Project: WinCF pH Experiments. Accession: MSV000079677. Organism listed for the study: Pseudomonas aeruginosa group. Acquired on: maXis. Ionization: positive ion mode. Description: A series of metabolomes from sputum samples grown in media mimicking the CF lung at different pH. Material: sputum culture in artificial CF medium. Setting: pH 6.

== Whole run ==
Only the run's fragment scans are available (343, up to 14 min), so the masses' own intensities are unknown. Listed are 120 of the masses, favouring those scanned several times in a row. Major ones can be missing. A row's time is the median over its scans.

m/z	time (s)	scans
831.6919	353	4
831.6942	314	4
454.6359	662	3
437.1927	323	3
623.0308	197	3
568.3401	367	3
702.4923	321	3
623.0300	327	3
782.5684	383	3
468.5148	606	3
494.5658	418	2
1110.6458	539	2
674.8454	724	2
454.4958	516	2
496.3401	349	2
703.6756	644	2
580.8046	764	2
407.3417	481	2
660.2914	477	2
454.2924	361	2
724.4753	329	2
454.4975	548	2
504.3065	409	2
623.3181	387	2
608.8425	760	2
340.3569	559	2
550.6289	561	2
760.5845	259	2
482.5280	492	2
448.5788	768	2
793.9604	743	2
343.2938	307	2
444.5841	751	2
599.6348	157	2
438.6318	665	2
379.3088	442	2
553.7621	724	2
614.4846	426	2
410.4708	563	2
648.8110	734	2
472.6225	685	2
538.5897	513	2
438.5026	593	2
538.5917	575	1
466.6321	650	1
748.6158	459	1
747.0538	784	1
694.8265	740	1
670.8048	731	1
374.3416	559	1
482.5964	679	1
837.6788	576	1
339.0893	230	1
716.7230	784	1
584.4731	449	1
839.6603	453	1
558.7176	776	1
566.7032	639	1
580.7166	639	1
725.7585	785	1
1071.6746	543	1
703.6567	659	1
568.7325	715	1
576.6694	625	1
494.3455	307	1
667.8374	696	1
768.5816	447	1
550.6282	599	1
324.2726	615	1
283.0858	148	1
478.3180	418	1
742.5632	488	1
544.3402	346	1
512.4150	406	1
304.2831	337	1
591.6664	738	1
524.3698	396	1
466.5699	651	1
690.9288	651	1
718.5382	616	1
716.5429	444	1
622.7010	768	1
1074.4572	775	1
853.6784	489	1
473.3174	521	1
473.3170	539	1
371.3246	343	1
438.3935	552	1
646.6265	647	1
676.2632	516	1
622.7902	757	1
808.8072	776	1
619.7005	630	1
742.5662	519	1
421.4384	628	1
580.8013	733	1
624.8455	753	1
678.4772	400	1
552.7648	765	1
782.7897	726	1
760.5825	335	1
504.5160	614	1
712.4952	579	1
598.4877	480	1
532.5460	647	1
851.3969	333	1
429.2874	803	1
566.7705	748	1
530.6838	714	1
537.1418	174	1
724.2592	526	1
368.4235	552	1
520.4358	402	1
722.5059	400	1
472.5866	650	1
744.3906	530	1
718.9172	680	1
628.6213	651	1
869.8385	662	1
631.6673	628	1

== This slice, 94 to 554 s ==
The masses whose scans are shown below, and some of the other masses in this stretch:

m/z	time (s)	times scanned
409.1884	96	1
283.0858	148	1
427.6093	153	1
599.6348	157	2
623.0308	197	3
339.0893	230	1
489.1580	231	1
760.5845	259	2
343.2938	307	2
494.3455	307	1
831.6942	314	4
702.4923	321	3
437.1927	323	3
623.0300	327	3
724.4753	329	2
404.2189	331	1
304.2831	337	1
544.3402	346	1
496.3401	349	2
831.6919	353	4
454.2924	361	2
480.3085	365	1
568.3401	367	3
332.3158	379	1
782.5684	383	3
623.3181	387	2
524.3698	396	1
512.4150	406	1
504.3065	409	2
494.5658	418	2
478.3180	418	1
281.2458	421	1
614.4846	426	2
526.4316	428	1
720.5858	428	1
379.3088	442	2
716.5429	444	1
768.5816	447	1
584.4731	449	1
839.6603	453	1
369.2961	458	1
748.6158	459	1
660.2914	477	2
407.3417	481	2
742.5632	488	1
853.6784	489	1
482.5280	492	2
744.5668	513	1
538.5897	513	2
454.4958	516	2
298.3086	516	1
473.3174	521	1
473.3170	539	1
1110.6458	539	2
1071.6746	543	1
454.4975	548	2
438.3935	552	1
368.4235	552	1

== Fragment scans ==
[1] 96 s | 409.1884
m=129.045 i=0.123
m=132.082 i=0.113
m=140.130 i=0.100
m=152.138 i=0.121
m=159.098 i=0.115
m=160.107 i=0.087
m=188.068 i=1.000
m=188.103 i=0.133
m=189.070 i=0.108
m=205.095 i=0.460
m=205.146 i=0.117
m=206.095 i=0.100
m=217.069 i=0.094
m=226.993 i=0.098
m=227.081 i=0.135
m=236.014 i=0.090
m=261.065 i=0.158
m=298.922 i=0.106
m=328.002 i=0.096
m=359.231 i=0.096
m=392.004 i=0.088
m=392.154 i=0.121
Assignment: Composition C22H25N4O4+; not identified further. A better scan would help confirm this.
Assigned peaks:
- 261.065 = C16H9N2O2+
- 227.081 = C13H11N2O2+
- 205.146 = C13H19NO+•
- 188.103 = C7H14N3O3+
- 188.068 = C9H8N4O+•
- 160.107 = C6H14N3O2+
- 132.082 = C9H10N+
- 129.045 = C8H5N2+

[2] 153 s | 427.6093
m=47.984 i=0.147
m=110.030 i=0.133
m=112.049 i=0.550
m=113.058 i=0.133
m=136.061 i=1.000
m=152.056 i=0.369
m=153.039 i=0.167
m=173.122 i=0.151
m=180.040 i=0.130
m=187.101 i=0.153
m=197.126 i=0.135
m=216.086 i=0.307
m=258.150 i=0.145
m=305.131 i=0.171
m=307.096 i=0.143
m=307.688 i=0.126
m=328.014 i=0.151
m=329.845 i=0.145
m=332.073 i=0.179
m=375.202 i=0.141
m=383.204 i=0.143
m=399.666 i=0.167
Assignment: Low-mass fragments fit 112.049 C4H6N3O+.

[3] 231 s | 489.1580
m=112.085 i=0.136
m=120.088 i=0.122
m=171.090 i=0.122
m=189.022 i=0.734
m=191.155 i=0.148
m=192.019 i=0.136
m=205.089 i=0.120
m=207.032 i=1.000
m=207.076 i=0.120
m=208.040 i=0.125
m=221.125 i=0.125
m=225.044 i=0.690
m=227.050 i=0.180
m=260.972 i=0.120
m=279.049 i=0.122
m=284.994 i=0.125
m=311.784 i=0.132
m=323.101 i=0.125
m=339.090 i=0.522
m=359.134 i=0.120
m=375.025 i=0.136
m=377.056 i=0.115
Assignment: Reads as siloxane background ion. A better scan would help confirm this.

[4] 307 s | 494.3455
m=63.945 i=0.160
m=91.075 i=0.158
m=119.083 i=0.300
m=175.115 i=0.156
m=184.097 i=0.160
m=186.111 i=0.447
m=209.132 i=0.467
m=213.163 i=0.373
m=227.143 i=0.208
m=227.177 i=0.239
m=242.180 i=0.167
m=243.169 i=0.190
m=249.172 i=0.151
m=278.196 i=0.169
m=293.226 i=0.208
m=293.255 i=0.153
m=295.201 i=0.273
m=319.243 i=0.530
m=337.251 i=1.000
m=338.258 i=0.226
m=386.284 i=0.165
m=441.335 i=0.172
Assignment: Best ion formula, uncertain: C28H48NO6+. A better scan would help confirm this. Some main peaks are unassigned, so the spectrum may be mixed.

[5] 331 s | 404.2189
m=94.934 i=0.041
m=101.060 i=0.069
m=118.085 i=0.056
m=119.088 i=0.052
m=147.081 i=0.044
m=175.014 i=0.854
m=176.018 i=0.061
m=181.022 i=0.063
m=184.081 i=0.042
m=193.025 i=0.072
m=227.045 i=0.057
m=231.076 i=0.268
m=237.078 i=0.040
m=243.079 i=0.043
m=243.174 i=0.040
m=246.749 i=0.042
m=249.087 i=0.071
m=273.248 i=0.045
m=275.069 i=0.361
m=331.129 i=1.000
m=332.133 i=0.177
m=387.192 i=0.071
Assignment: Best ion formula, uncertain: C19H35NO6P+.
Structure candidates for C19H31O6P [M+NH4]+, most likely first:
- CC(C)(C)c1ccc(OP2(=O)OCC(CO)(CO)CO2)c(C(C)(C)C)c1 (in silico): 16%
- none of these: 84%
Assigned peaks:
- 387.192 = C19H32O6P+ (NH3 lost)
- 331.129 = C15H24O6P+ (C4H11N lost)
- 275.069 = C11H16O6P+
- 249.087 = C10H18O5P+
- 243.174 = C17H23O+
- 243.079 = C11H16O4P+
- 193.025 = C6H10O5P+
- 175.014 = C6H8O4P+
- 147.081 = C10H11O+
- 101.060 = C5H9O2+

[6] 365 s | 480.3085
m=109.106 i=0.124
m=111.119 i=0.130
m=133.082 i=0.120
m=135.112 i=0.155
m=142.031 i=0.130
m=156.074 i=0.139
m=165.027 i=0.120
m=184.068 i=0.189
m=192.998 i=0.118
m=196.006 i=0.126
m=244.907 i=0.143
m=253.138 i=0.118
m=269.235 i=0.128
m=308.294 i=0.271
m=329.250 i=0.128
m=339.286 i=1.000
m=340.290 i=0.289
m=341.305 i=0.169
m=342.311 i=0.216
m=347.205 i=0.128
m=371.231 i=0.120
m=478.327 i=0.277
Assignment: Best ion formula, uncertain: C23H47NO7P+.

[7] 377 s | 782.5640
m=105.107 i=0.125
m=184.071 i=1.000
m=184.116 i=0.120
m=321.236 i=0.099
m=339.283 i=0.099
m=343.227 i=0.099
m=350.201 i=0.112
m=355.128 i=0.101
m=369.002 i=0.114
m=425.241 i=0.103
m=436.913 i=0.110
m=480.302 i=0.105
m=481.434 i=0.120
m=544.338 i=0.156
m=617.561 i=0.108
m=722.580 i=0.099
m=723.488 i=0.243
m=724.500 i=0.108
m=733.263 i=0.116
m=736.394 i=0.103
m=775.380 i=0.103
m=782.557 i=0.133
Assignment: Best ion formula, uncertain: C44H81NO8P+. A better scan would help confirm this.

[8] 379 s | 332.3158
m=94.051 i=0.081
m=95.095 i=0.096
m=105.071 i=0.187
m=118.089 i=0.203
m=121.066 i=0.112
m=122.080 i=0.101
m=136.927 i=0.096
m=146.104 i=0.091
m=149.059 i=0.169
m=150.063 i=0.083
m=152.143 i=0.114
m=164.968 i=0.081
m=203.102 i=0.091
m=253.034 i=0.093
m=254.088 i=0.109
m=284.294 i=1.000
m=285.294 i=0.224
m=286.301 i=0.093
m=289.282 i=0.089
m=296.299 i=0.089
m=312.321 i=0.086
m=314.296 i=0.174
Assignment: Best ion formula, uncertain: C19H42NO3+.
Assigned peaks:
- 284.294 = C18H38NO+ (CH4O2 lost)
- 152.143 = C10H18N+
- 122.080 = C4H12NO3+
- 105.071 = C8H9+

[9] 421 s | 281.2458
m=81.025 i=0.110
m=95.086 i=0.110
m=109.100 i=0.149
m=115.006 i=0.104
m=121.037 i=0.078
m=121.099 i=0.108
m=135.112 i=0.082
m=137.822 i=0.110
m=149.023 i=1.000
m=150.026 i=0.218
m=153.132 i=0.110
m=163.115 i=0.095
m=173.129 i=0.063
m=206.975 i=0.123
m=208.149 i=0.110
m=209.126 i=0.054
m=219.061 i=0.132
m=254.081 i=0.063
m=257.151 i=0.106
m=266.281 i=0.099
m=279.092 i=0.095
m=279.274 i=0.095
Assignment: Best ion formula, uncertain: C18H33O2+. A better scan would help confirm this. Some main peaks are unassigned, so the spectrum may be mixed.

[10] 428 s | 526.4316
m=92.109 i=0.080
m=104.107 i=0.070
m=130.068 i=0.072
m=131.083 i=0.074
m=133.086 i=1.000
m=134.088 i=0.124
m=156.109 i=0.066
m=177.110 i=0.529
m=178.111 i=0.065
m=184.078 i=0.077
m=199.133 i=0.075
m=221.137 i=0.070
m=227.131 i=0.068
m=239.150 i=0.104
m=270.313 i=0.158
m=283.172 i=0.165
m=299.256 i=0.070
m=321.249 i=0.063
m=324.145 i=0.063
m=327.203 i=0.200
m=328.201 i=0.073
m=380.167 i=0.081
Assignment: Best ion formula, uncertain: C27H60NO8+.

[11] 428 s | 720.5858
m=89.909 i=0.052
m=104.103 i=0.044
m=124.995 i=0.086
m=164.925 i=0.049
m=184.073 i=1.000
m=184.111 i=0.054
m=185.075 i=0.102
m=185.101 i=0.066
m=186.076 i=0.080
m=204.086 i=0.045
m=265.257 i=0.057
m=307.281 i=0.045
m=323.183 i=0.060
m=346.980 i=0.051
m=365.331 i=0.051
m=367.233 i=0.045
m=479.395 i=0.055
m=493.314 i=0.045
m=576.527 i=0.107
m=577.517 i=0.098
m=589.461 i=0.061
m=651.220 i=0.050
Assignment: Tentatively the lipid PC O-32:0 (C40H82NO7P, [M+H]+).
Assigned peaks:
- 589.461 = C33H66O6P+
- 577.517 = C37H69O4+
- 186.076 = C8H12NO4+
- 184.111 = C13H14N+
- 184.073 = C5H15NO4P+

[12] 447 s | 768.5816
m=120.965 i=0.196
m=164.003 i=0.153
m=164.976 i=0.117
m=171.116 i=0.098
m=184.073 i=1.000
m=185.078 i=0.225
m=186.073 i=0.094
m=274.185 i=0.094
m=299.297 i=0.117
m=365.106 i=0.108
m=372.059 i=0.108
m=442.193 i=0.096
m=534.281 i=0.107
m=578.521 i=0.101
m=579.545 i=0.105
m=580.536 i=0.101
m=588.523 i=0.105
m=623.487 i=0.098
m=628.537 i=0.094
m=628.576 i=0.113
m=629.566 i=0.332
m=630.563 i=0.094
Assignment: Low-mass fragments fit 171.116 C13H15+.

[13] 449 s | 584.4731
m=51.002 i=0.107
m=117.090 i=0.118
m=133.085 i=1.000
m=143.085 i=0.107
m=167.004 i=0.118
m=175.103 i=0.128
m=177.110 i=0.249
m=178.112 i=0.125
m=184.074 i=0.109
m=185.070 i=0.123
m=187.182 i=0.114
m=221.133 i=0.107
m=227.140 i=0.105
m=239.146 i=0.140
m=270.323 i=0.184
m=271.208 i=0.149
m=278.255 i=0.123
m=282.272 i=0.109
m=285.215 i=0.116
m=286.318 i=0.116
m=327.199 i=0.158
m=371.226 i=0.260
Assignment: Likely formula C30H62O9 ([M+NH4]+, ion C30H66NO9+).

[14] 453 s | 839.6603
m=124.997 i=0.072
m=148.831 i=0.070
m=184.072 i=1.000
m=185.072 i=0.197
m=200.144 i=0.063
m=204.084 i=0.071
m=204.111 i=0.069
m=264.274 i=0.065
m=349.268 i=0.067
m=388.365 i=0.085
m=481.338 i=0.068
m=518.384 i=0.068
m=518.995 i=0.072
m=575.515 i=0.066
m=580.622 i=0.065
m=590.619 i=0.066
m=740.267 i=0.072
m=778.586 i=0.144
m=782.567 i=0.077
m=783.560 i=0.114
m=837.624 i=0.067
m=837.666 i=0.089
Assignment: Tentatively the lipid PC O-40:5 (C48H88NO7P, [M+NH4]+).
Assigned peaks:
- 778.586 = C46H83O7P+•
- 481.338 = C23H50N2O6P+
- 200.144 = C14H18N+
- 184.072 = C5H15NO4P+

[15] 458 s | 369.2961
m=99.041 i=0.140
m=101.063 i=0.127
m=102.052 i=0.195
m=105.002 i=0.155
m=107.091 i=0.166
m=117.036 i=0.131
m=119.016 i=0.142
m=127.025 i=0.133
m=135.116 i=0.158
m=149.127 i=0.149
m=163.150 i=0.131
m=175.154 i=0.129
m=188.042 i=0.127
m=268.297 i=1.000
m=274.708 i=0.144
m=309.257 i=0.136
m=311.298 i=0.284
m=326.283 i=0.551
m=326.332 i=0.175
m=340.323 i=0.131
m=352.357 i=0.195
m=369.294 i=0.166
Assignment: Low-mass fragments fit 135.116 C10H15+.

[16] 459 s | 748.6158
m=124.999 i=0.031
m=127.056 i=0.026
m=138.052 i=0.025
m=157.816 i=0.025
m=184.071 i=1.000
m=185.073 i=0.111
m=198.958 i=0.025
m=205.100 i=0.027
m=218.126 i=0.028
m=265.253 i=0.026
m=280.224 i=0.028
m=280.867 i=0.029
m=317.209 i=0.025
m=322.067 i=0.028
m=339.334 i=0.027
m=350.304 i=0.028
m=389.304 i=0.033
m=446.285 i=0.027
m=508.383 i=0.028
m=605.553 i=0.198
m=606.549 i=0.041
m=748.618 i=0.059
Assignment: Composition C42H87NO7P+; not identified further. A better scan would help confirm this.

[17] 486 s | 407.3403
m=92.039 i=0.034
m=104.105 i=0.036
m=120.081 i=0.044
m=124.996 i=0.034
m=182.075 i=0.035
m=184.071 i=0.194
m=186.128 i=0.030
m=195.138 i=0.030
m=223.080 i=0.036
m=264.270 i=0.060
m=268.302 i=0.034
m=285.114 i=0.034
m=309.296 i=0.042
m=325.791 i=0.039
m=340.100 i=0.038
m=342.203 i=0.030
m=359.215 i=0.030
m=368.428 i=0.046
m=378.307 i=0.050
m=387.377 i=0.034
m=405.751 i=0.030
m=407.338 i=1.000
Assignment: Low-mass fragments fit 120.081 C8H10N+.

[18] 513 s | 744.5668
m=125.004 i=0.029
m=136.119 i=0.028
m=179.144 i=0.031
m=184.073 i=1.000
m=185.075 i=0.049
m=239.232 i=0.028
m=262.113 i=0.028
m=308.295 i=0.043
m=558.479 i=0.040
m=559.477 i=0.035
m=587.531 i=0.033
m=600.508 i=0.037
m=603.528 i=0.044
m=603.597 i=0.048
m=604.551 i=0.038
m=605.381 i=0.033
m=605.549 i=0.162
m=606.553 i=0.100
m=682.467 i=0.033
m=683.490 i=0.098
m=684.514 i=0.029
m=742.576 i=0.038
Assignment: Tentatively the lipid SM 35:4;O3 (C40H75N2O7P, [M+NH4]+).
Assigned peaks:
- 606.553 = C37H72N3O3+
- 308.295 = C20H38NO+
- 184.073 = C5H15NO4P+

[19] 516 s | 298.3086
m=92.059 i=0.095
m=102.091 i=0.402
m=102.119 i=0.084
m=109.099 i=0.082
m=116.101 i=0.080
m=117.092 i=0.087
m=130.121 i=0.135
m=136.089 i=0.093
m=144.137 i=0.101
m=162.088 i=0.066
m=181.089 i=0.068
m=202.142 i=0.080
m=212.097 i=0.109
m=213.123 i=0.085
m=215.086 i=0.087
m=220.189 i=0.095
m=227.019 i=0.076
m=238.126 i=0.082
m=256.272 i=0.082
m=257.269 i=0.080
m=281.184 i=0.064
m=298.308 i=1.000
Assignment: Composition C19H40NO+; not identified further. A better scan would help confirm this.

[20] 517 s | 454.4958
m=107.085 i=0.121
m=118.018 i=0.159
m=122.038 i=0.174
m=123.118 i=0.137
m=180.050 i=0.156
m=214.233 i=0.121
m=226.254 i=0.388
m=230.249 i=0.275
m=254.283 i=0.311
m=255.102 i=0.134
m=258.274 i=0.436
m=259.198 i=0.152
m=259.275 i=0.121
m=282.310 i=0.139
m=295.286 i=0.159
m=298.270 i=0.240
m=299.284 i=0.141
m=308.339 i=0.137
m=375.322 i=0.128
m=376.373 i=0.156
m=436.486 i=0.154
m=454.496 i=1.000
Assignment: Best ion formula, uncertain: C30H64NO+. A better scan would help confirm this. Some main peaks are unassigned, so the spectrum may be mixed.

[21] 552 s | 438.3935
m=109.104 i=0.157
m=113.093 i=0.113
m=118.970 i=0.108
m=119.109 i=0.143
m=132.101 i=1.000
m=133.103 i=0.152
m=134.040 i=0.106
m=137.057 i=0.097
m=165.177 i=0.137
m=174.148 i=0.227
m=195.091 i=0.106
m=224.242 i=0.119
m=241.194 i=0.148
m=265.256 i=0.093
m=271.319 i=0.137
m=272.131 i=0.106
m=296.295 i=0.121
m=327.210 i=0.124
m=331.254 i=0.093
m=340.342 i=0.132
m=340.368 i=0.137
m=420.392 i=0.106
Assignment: Best ion formula, uncertain: C27H52NO3+. A better scan would help confirm this.

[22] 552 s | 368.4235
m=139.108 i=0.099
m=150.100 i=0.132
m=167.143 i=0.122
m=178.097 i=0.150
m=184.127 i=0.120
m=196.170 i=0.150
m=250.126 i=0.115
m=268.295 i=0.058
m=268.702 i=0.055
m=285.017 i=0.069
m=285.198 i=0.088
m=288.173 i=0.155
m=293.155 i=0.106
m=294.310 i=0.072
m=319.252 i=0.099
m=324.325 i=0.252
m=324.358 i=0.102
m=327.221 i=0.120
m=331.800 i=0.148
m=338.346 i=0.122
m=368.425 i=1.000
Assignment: Best ion formula, uncertain: C25H54N+. A better scan would help confirm this. Some main peaks are unassigned, so the spectrum may be mixed.

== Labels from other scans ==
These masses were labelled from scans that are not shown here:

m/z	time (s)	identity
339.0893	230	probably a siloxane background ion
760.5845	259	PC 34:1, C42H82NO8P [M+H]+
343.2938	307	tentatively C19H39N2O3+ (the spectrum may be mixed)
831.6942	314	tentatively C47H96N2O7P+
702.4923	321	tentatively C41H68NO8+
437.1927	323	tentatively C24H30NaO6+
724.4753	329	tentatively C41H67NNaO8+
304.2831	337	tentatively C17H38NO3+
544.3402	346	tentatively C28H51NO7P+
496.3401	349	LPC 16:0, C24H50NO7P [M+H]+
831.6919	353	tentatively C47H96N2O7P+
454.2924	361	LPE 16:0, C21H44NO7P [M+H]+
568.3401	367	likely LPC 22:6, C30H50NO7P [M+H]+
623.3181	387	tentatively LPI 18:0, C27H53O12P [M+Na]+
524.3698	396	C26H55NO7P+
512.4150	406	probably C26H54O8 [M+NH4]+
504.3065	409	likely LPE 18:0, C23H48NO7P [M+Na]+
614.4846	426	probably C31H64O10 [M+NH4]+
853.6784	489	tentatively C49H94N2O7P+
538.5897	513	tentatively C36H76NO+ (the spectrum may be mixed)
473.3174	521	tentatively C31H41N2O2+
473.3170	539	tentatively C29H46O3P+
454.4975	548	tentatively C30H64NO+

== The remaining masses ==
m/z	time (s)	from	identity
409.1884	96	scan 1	probably C22H25N4O4+
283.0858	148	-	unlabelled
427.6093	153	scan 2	unlabelled
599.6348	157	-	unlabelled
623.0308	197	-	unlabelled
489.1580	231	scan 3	probably a siloxane background ion
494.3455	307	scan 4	tentatively C28H48NO6+ (the spectrum may be mixed)
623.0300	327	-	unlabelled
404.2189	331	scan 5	tentatively C19H35NO6P+
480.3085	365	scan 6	tentatively C23H47NO7P+
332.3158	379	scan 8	tentatively C19H42NO3+
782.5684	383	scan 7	tentatively C44H81NO8P+
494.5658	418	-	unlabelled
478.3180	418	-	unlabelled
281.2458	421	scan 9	tentatively C18H33O2+ (the spectrum may be mixed)
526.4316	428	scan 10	tentatively C27H60NO8+
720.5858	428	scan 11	tentatively PC O-32:0, C40H82NO7P [M+H]+
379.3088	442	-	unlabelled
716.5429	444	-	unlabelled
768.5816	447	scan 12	unlabelled
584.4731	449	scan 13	probably C30H62O9 [M+NH4]+
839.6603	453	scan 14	tentatively PC O-40:5, C48H88NO7P [M+NH4]+
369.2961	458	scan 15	unlabelled
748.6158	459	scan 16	probably C42H87NO7P+
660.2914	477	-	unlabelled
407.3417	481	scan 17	unlabelled
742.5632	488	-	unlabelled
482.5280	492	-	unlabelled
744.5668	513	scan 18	tentatively SM 35:4;O3, C40H75N2O7P [M+NH4]+
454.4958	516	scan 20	tentatively C30H64NO+ (the spectrum may be mixed)
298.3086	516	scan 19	probably C19H40NO+
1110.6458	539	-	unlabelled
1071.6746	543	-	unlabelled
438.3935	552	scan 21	tentatively C27H52NO3+
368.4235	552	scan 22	tentatively C25H54N+ (the spectrum may be mixed)